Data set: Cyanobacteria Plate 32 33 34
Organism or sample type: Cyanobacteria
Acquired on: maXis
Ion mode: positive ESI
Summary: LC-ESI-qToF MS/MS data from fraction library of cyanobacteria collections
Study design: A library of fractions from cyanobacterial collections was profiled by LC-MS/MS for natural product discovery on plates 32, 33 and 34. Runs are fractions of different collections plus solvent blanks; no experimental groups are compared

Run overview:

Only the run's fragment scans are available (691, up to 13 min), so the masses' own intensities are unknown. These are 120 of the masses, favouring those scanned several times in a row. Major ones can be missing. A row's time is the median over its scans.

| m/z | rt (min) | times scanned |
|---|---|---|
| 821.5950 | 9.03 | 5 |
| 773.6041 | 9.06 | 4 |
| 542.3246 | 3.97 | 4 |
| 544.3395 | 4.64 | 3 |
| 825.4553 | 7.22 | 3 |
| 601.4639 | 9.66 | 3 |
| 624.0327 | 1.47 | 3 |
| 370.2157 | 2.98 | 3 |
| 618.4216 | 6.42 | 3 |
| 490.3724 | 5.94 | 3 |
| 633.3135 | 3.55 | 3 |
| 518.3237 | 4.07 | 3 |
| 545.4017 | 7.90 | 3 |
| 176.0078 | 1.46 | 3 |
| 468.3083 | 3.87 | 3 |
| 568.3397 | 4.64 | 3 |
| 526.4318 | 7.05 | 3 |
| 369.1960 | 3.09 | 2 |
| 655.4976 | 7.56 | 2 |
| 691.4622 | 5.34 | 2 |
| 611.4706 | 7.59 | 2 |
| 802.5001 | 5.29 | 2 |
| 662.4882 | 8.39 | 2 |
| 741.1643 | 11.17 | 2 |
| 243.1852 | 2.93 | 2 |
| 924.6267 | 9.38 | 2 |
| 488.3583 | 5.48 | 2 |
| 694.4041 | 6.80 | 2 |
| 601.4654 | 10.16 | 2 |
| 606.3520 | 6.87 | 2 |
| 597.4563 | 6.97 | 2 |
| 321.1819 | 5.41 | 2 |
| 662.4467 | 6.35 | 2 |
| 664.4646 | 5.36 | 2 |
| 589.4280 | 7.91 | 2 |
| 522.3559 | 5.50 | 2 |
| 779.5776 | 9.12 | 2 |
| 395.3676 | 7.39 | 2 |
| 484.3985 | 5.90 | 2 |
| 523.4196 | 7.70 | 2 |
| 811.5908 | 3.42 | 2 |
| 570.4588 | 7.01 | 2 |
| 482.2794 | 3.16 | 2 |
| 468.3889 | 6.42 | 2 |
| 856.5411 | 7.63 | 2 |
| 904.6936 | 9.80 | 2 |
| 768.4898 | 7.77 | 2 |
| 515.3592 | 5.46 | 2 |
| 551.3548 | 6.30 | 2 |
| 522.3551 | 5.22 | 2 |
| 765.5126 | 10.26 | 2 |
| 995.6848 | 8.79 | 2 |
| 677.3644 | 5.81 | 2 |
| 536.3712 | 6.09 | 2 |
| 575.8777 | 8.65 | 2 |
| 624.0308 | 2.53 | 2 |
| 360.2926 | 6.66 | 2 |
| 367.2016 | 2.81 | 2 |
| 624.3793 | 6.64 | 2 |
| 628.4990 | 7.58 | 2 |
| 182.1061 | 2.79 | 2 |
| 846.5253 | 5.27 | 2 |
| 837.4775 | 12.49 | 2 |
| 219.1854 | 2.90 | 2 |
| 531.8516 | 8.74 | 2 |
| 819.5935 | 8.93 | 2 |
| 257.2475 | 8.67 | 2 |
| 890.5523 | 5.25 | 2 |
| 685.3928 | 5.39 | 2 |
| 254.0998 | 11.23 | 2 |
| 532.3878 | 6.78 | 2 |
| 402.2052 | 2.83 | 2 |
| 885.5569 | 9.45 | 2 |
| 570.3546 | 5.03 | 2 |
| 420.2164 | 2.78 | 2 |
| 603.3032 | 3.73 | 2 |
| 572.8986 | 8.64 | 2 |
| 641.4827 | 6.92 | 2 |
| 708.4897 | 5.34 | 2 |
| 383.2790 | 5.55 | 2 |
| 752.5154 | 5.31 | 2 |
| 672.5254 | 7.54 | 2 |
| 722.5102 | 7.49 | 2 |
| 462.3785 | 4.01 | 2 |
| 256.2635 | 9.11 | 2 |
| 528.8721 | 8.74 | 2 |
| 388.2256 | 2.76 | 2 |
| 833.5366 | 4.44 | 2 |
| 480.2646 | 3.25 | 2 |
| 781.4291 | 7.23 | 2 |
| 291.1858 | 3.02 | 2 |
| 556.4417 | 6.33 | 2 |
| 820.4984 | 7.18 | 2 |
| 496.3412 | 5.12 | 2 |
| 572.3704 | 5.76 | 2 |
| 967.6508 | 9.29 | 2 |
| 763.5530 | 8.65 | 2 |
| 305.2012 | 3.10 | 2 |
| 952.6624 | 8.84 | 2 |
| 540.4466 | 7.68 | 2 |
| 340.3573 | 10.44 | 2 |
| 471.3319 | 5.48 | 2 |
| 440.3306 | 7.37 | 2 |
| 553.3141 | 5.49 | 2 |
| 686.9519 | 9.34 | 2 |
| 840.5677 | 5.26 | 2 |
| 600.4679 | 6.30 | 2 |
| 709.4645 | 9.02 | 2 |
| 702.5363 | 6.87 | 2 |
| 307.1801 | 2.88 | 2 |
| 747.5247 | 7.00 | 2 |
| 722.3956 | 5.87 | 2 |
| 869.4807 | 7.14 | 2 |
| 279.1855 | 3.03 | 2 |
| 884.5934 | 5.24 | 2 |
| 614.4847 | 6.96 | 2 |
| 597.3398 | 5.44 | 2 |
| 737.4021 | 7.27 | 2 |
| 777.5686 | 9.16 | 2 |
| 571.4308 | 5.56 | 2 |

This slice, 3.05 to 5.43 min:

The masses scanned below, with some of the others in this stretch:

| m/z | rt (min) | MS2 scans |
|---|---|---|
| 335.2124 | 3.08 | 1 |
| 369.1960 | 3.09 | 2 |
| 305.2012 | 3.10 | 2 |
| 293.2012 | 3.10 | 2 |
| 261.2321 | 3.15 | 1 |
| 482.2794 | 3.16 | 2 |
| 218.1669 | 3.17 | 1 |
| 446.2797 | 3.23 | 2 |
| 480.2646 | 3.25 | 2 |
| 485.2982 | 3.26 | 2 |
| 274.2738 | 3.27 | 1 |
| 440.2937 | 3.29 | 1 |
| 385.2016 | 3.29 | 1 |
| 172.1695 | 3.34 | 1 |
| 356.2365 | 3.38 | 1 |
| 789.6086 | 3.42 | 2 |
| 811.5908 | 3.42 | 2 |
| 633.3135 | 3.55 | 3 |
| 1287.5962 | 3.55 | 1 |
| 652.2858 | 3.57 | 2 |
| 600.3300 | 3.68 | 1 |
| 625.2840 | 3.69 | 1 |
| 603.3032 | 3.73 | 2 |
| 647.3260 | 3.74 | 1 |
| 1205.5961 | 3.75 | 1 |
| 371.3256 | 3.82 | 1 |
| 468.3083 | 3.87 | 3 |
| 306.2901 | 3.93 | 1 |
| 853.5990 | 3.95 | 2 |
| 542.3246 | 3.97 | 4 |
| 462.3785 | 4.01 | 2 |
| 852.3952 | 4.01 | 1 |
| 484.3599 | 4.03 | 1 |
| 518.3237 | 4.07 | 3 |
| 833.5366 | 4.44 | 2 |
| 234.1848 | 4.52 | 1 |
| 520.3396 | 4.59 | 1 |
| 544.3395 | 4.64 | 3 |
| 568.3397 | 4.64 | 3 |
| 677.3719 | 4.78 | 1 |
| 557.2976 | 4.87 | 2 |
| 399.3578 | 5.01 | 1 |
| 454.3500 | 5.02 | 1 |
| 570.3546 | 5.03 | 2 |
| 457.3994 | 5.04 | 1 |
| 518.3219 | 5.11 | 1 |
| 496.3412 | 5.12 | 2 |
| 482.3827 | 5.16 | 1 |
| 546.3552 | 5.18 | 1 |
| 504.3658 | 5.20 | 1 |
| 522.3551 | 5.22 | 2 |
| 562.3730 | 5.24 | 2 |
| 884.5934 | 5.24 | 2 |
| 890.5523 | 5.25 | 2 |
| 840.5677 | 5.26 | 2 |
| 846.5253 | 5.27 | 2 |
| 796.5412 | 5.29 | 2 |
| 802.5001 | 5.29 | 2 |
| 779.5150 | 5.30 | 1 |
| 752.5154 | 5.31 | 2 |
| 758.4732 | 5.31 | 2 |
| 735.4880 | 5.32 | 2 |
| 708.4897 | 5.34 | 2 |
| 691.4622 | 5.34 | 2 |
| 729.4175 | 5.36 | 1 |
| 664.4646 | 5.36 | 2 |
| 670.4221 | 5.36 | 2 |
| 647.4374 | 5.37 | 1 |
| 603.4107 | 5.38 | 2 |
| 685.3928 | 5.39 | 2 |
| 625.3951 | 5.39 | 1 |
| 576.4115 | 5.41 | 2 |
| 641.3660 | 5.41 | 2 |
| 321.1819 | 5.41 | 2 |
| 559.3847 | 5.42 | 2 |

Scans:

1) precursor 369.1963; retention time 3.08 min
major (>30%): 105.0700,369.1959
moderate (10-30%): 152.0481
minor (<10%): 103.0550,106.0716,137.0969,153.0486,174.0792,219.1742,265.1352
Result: Low-mass fragments fit 137.0969 C9H13O+, 105.0700 C8H9+, 103.0550 C8H7+. Formula: undetermined. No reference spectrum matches.

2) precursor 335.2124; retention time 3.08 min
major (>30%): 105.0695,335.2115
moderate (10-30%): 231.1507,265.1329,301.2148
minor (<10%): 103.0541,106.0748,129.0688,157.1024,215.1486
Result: Tentative composition C22H27N2O+.

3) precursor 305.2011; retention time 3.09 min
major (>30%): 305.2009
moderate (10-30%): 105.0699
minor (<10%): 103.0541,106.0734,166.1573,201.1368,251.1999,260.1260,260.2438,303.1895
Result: Ion C21H25N2+, likely [M+H]+ of C21H24N2; structure open.

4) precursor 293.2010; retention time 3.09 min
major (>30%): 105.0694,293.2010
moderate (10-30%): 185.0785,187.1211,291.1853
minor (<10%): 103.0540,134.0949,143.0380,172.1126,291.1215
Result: Ion C20H25N2+, likely [M+H]+ of C20H24N2; structure open.

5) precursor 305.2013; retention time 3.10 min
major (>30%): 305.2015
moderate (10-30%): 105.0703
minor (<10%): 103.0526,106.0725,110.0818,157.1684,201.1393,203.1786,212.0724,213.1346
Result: Ion C21H25N2+, likely [M+H]+ of C21H24N2; structure open. This scan alone may not settle the call.
Assigned peaks:
  m/z 105.0703 C8H9+
  m/z 201.1393 C13H17N2+ loss of C8H8
  m/z 305.2015 precursor

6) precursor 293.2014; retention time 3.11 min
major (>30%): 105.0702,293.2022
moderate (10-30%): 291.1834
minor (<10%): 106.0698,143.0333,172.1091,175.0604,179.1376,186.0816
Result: Ion C20H25N2+, likely [M+H]+ of C20H24N2; structure open.

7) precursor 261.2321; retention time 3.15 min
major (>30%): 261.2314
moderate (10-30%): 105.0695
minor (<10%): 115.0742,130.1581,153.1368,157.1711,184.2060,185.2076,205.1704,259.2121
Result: Tentative composition C17H29N2+. This scan alone may not settle the call.
Assigned peaks:
  m/z 105.0695 C8H9+ loss of C9H20N2
  m/z 157.1711 C9H21N2+ loss of C8H8
  m/z 184.2060 C12H26N+ loss of C5H3N
  m/z 205.1704 C13H21N2+ loss of C4H8
  m/z 261.2314 precursor

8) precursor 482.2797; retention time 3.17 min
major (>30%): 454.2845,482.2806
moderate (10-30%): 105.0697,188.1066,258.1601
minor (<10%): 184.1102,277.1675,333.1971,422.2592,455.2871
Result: Tentative composition C31H36N3O2+.
Assigned peaks:
  m/z 105.0697 C8H9+
  m/z 188.1066 C12H14NO+
  m/z 258.1601 C15H20N3O+
  m/z 333.1971 C22H25N2O+ loss of C9H11NO
  m/z 422.2592 C29H32N3+ loss of C2H4O2
  m/z 454.2845 C30H36N3O+ loss of CO
  m/z 482.2806 precursor
Ranked candidates for C31H35N3O2 [M+H]+:
  O=C1C(Cc2ccccc2)NC(=O)C2(CCN(CCc3ccccc3)CC2)N1CCc1ccccc1: 0.18
  something else: 0.82

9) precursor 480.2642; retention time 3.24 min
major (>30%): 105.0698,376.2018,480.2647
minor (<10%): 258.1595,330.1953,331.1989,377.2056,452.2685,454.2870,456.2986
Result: Tentative composition C31H34N3O2+.
Assigned peaks:
  m/z 105.0698 C8H9+
  m/z 258.1595 C15H20N3O+
  m/z 376.2018 C23H26N3O2+ loss of C8H8
  m/z 452.2685 C30H34N3O+ loss of CO
  m/z 480.2647 precursor

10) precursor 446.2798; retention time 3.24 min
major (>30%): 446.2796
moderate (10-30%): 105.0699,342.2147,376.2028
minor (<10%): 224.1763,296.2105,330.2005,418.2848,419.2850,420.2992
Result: Neutral losses: CO to 418.2848. Low-mass fragments fit 105.0699 C8H9+. Formula: undetermined. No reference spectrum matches.

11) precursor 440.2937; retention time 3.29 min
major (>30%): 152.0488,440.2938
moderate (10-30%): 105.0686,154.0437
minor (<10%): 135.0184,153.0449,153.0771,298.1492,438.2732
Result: Tentative composition C23H42N3O3S+.
Assigned peaks:
  m/z 154.0437 C6H8N3S+
  m/z 440.2938 precursor
Ranked candidates for C23H41N3O3S [M+H]+:
  agelasidine D, CC(=CCCC(=CCS(=O)(=O)CCNC(=N)N)CO)CCC1(C)C(C)=CCCC1C: 0.39
  something else: 0.61

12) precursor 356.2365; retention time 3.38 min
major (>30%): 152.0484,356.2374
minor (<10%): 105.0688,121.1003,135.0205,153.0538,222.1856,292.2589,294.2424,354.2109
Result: Ranked ion formulas (unconfirmed): C18H34N3O2S+ 0.15. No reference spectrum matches.

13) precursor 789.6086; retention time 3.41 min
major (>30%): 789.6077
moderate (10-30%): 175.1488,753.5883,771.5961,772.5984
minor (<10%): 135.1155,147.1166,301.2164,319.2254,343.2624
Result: Tentative composition C44H85O11+.

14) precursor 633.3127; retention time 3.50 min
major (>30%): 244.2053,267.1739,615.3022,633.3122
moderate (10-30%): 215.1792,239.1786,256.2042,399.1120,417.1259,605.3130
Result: Neutral losses: H2O to 615.3022. Formula: undetermined. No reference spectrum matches.

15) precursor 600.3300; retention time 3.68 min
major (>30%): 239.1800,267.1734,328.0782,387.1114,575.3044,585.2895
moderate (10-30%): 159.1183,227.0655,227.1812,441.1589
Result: Formula: undetermined. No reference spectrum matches.

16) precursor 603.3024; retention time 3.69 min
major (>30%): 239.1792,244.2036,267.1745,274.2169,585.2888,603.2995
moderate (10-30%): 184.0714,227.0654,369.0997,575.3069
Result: Neutral losses: CO to 575.3069. Formula: undetermined. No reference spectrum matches.

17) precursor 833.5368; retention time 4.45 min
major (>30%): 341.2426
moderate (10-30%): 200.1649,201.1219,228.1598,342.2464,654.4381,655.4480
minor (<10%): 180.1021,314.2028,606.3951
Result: Ion C43H73N6O10+, likely [M+H]+ of C43H72N6O10; structure open. Likely class: Carboxylic acids and derivatives.
Assigned peaks:
  m/z 180.1021 C10H14NO2+
  m/z 200.1649 C11H22NO2+
  m/z 228.1598 C12H22NO3+
  m/z 314.2028 C10H28N5O6+
  m/z 606.3951 C29H56N3O10+

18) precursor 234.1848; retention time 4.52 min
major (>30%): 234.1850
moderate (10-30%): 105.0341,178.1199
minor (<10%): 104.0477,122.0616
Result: Ion formula C15H24NO+; adduct and structure open. This scan alone may not settle the call.

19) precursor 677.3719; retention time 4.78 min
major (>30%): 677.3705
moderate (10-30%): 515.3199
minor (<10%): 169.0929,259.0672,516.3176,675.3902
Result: Tentative composition C31H58NaO14+.
Assigned peaks:
  m/z 259.0672 C7H15O10+
  m/z 515.3199 C25H48NaO9+ loss of C6H10O5
  m/z 677.3705 precursor

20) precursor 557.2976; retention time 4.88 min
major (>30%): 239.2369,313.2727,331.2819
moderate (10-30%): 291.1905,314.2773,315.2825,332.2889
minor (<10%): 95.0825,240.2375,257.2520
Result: A weak lead: SQMG 16:0, C25H48O11S, [M+H]+. This scan alone may not settle the call.
Assigned peaks:
  m/z 239.2369 C16H31O+
  m/z 313.2727 C19H37O3+

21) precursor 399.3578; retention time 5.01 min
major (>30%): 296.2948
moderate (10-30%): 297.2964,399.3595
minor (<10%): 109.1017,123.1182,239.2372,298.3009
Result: Likely pendecamaine, CCCCCCCCCCCCCCCC(=O)NCCC[N+](C)(C)CC(=O)[O-] or a close isomer (C23H46N2O3, [M+H]+).
Assigned peaks:
  m/z 296.2948 C19H38NO+ loss of C4H9NO2
  m/z 399.3595 precursor

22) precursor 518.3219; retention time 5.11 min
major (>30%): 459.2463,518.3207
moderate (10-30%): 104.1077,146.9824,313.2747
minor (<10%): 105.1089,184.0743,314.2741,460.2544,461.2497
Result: Ion formula C24H50NNaO7P+; adduct and structure open. Likely class: Glycerophospholipids.
Assigned peaks:
  m/z 104.1077 C5H14NO+
  m/z 146.9824 C2H5NaO4P+
  m/z 313.2747 C19H37O3+
  m/z 518.3207 precursor

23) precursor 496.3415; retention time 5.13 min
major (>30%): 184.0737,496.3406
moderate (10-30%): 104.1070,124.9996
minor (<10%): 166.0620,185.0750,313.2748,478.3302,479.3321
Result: lysophosphatidylcholine; LPC 16:0; C24H50NO7P; [M+H]+.
Assigned peaks:
  m/z 104.1070 C5H14NO+
  m/z 124.9996 C2H6O4P+
  m/z 184.0737 C5H15NO4P+
  m/z 478.3302 C24H49NO6P+ loss of H2O
  m/z 496.3406 precursor

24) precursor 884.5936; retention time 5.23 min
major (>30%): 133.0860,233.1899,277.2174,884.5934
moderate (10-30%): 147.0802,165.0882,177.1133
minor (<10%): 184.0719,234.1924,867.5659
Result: Tentative composition C44H86NO16+.
Assigned peaks:
  m/z 133.0860 C6H13O3+
  m/z 147.0802 C10H11O+
  m/z 177.1133 C8H17O4+
  m/z 233.1899 C16H25O+
  m/z 277.2174 C18H29O2+
  m/z 867.5659 C44H83O16+ loss of NH3
  m/z 884.5934 precursor
Ranked candidates for C44H82O16 [M+NH4]+:
  CC(C)(C)CC(C)(C)c1ccc(OCCOCCOCCOCCOCCOCCOCCOCCOCCOCCOCCOCCOCCOCCOCCO)cc1: 0.42
  CCCCCCCCc1ccc(OCCOCCOCCOCCOCCOCCOCCOCCOCCOCCOCCOCCOCCOCCOCCO)cc1: 0.12
  something else: 0.46

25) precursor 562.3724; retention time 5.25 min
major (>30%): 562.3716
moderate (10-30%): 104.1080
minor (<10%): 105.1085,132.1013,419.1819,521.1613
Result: Likely LDGCC 22:6, CCC=CCC=CCC=CCC=CCC=CCC=CCCC(=O)OCC(O)COC(OCC[N+](C)(C)C)C(=O)[O-] or a close isomer (C32H51NO7, [M+H]+). This scan alone may not settle the call.
Assigned peaks:
  m/z 104.1080 C5H14NO+
  m/z 132.1013 C6H14NO2+
  m/z 562.3716 precursor
Ranked candidates for C32H51NO7 [M+H]+:
  LDGCC 22:6, CCC=CCC=CCC=CCC=CCC=CCC=CCCC(=O)OCC(O)COC(OCC[N+](C)(C)C)C(=O)[O-]: 0.30
  something else: 0.70

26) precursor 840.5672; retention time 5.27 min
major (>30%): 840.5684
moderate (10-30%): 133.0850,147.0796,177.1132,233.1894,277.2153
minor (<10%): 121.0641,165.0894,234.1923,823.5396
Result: Ion C42H82NO15+, likely [M+NH4]+ of C42H78O15; structure open. This scan alone may not settle the call.
Assigned peaks:
  m/z 121.0641 C8H9O+
  m/z 177.1132 C8H17O4+
  m/z 233.1894 C16H25O+
  m/z 277.2153 C18H29O2+
  m/z 823.5396 C42H79O15+ loss of NH3
  m/z 840.5684 precursor
Ranked candidates for C42H78O15 [M+NH4]+:
  Triton X-100.14, CC(C)(C)CC(C)(C)c1ccc(OCCOCCOCCOCCOCCOCCOCCOCCOCCOCCOCCOCCOCCOCCO)cc1: 0.30
  CCCCCCCCc1ccc(OCCOCCOCCOCCOCCOCCOCCOCCOCCOCCOCCOCCOCCOCCO)cc1: 0.09
  something else: 0.61

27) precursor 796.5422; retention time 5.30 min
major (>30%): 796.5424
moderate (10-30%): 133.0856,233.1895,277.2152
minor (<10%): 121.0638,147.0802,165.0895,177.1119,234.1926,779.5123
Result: Tentative composition C40H78NO14+. This ion alone may not settle the call.

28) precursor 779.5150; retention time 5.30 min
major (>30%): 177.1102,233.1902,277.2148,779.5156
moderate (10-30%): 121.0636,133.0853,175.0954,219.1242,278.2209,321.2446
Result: Tentative composition C40H75O14+.

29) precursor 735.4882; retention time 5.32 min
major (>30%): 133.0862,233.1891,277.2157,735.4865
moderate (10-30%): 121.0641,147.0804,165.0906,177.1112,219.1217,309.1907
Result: Ion formula C38H71O13+; adduct and structure open. This scan alone may not settle the call.

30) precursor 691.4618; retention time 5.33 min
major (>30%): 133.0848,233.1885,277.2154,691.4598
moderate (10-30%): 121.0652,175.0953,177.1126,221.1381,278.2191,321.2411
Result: Ion formula C36H67O12+; adduct and structure open. This ion alone may not settle the call.

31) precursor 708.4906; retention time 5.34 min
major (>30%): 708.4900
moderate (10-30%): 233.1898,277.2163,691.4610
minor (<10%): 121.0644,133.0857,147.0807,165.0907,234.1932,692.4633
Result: [M+NH4]+ of C36H66O12; best candidate, uncertain: Octoxynol-11, CC(C)(C)CC(C)(C)c1ccc(OCCOCCOCCOCCOCCOCCOCCOCCOCCOCCOCCO)cc1.
Assigned peaks:
  m/z 121.0644 C8H9O+
  m/z 133.0857 C6H13O3+
  m/z 147.0807 C10H11O+
  m/z 165.0907 C10H13O2+
  m/z 233.1898 C16H25O+
  m/z 277.2163 C18H29O2+
  m/z 691.4610 C36H67O12+ loss of NH3
  m/z 708.4900 precursor
Ranked candidates for C36H66O12 [M+NH4]+:
  Octoxynol-11, CC(C)(C)CC(C)(C)c1ccc(OCCOCCOCCOCCOCCOCCOCCOCCOCCOCCOCCO)cc1: 0.50
  CCCCCCCCc1ccc(OCCOCCOCCOCCOCCOCCOCCOCCOCCOCCOCCO)cc1: 0.11
  something else: 0.39

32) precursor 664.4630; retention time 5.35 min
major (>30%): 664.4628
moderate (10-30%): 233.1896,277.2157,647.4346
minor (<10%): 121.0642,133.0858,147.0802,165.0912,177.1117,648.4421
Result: [M+NH4]+ of C34H62O11; best candidate, uncertain: Oxtoxynol-10, CC(C)(C)CC(C)(C)c1ccc(OCCOCCOCCOCCOCCOCCOCCOCCOCCOCCO)cc1.
Assigned peaks:
  m/z 121.0642 C8H9O+
  m/z 133.0858 C6H13O3+
  m/z 147.0802 C10H11O+
  m/z 165.0912 C10H13O2+
  m/z 177.1117 C8H17O4+
  m/z 233.1896 C16H25O+
  m/z 277.2157 C18H29O2+
  m/z 647.4346 C34H63O11+ loss of NH3
  m/z 664.4628 precursor
Ranked candidates for C34H62O11 [M+NH4]+:
  Oxtoxynol-10, CC(C)(C)CC(C)(C)c1ccc(OCCOCCOCCOCCOCCOCCOCCOCCOCCOCCO)cc1: 0.59
  CCCCCCCCc1ccc(OCCOCCOCCOCCOCCOCCOCCOCCOCCOCCO)cc1: 0.10
  CCCCCC(C)(C)c1ccc(OCCOCCOCCOCCOCCOCCOCCOCCOCCOCCO)cc1: 0.04
  something else: 0.27

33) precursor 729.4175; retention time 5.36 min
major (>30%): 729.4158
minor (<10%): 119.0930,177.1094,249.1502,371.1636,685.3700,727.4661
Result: Elutes with scan 31, and together they fit one molecule, C36H66O12, as [M+NH4]+ there and [M+K]+ here. So this ion is probably C36H66KO12+.

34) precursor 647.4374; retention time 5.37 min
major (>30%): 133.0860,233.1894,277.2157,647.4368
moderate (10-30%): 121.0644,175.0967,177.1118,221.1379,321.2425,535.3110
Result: Comes out with scan 32, and together they fit one molecule, C34H62O11, as [M+NH4]+ there and [M+H]+ here. Tentatively Oxtoxynol-10, CC(C)(C)CC(C)(C)c1ccc(OCCOCCOCCOCCOCCOCCOCCOCCOCCOCCO)cc1 or a related isomer (C34H62O11, [M+H]+).
Assigned peaks:
  m/z 121.0644 C8H9O+
  m/z 133.0860 C6H13O3+
  m/z 175.0967 C8H15O4+
  m/z 177.1118 C8H17O4+
  m/z 221.1379 C10H21O5+
  m/z 233.1894 C16H25O+
  m/z 277.2157 C18H29O2+
  m/z 321.2425 C20H33O3+
  m/z 535.3110 C26H47O11+ loss of C8H16
  m/z 647.4368 precursor
Ranked candidates for C34H62O11 [M+H]+:
  Oxtoxynol-10, CC(C)(C)CC(C)(C)c1ccc(OCCOCCOCCOCCOCCOCCOCCOCCOCCOCCO)cc1: 0.36
  CCCCCC(C)(C)c1ccc(OCCOCCOCCOCCOCCOCCOCCOCCOCCOCCO)cc1: 0.06
  CCCCCCCCc1ccc(OCCOCCOCCOCCOCCOCCOCCOCCOCCOCCO)cc1: 0.03
  something else: 0.55

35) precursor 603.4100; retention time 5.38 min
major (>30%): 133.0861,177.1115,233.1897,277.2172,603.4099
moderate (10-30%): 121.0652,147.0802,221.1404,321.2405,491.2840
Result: Low-mass fragments fit 133.0861 C6H13O3+, 121.0652 C8H9O+. Possible markers: 133.0861 (polyethylene glycol unit). Formula: undetermined. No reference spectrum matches.

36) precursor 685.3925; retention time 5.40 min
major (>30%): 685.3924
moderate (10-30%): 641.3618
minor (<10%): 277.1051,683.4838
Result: Comes out with scan 32, and together they fit one molecule, C34H62O11, as [M+NH4]+ there and [M+K]+ here. So this ion is probably C34H62KO11+.

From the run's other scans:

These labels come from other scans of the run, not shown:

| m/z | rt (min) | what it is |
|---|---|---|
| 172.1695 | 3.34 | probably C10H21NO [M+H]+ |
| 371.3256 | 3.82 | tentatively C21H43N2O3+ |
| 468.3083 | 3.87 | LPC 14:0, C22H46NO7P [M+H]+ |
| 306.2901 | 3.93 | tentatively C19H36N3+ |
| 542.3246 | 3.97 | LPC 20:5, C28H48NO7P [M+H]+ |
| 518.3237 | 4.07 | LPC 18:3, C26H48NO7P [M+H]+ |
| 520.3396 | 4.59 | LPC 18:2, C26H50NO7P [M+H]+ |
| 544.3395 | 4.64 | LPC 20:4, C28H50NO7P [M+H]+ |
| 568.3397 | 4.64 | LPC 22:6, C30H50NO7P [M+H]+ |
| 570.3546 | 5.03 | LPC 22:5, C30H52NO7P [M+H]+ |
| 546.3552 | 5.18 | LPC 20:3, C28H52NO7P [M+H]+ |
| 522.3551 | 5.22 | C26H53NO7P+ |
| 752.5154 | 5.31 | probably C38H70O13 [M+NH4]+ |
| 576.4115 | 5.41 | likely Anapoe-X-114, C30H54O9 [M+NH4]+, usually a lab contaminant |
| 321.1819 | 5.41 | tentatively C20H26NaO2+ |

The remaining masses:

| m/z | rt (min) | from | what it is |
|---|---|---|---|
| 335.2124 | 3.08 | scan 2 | tentatively C22H27N2O+ |
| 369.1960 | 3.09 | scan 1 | no label |
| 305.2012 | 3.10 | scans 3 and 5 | probably C21H24N2 [M+H]+ |
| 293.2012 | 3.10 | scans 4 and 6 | probably C20H24N2 [M+H]+ |
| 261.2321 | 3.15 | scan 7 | tentatively C17H29N2+ |
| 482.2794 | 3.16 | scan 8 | tentatively C31H36N3O2+ |
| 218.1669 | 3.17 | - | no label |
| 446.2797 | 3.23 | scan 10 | no label |
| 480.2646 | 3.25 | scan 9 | tentatively C31H34N3O2+ |
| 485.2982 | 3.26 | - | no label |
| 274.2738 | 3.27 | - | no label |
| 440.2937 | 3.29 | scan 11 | tentatively C23H42N3O3S+ |
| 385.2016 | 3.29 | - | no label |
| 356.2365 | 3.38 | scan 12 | no label |
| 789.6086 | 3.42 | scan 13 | tentatively C44H85O11+ |
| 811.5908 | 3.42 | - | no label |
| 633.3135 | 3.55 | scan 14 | no label |
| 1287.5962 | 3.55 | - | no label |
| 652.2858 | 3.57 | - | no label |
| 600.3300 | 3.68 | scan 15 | no label |
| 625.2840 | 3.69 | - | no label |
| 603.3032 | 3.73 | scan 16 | no label |
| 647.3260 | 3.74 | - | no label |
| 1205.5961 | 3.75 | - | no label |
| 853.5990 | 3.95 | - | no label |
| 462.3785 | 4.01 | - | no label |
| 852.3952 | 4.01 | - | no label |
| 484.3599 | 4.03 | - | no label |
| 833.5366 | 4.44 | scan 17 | probably C43H72N6O10 [M+H]+ |
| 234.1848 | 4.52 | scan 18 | probably C15H24NO+ |
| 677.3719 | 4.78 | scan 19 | tentatively C31H58NaO14+ |
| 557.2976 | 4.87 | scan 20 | tentatively SQMG 16:0, C25H48O11S [M+H]+ |
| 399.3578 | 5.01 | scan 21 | likely pendecamaine or an isomer, C23H46N2O3 [M+H]+, usually a lab contaminant |
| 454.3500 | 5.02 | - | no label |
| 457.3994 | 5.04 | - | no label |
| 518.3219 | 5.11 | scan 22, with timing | probably [M+Na]+ of the molecule that gives 496.3412 (LPC 16:0) |
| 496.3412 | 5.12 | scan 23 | LPC 16:0, C24H50NO7P [M+H]+ |
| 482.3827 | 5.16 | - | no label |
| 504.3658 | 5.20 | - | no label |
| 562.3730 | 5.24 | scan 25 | likely LDGCC 22:6 or an isomer, C32H51NO7 [M+H]+ |
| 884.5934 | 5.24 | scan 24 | tentatively C44H86NO16+ |
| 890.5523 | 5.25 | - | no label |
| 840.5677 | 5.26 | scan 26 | probably C42H78O15 [M+NH4]+ |
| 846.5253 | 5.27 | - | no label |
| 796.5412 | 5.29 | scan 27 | tentatively C40H78NO14+ |
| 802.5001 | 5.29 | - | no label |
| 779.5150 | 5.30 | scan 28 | tentatively C40H75O14+, in a PEG-type series, so probably a contaminant |
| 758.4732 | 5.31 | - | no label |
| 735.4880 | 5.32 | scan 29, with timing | probably [M+H]+ of the molecule that gives 752.5154 (C38H70O13) |
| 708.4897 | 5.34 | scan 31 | tentatively Octoxynol-11, C36H66O12 [M+NH4]+, usually a lab contaminant |
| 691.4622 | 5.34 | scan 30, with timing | probably [M+H]+ of the molecule that gives 708.4897 (tentatively Octoxynol-11), usually a lab contaminant |
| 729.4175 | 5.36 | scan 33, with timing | probably [M+K]+ of the molecule that gives 708.4897 (tentatively Octoxynol-11), usually a lab contaminant |
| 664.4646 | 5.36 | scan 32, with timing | probably [M+NH4]+ of the molecule that gives 647.4374 (tentatively Oxtoxynol-10 or an isomer), usually a lab contaminant |
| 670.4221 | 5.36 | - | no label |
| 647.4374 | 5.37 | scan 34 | tentatively Oxtoxynol-10 or an isomer, C34H62O11 [M+H]+, usually a lab contaminant |
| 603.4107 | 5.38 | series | probably a PEG-type polymer or detergent, in a series with steps of C2H4O |
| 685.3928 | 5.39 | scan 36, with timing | probably [M+K]+ of the molecule that gives 647.4374 (tentatively Oxtoxynol-10 or an isomer), usually a lab contaminant |
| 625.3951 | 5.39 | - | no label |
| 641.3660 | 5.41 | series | probably a PEG-type polymer or detergent, in a series with steps of C2H4O |
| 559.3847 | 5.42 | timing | probably [M+H]+ of the molecule that gives 576.4115 (likely Anapoe-X-114), usually a lab contaminant |

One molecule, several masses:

- At 5.12 min, 2 masses probably come from one molecule, LPC 16:0 (C24H50NO7P): 496.3412 [M+H]+ and 518.3219 [M+Na]+.
- At 5.31 min, 2 masses probably come from one molecule, C38H70O13: 752.5154 [M+NH4]+ and 735.4880 [M+H]+.
- At 5.34 min, 3 masses probably come from one molecule, tentatively Octoxynol-11 (C36H66O12), usually a lab contaminant: 708.4897 [M+NH4]+, 691.4622 [M+H]+ and 729.4175 [M+K]+.
- At 5.37 min, 3 masses probably come from one molecule, tentatively Oxtoxynol-10 or an isomer (C34H62O11), usually a lab contaminant: 647.4374 [M+H]+, 664.4646 [M+NH4]+ and 685.3928 [M+K]+.
- At 5.41 min, 2 masses probably come from one molecule, likely Anapoe-X-114 (C30H54O9), usually a lab contaminant: 576.4115 [M+NH4]+ and 559.3847 [M+H]+.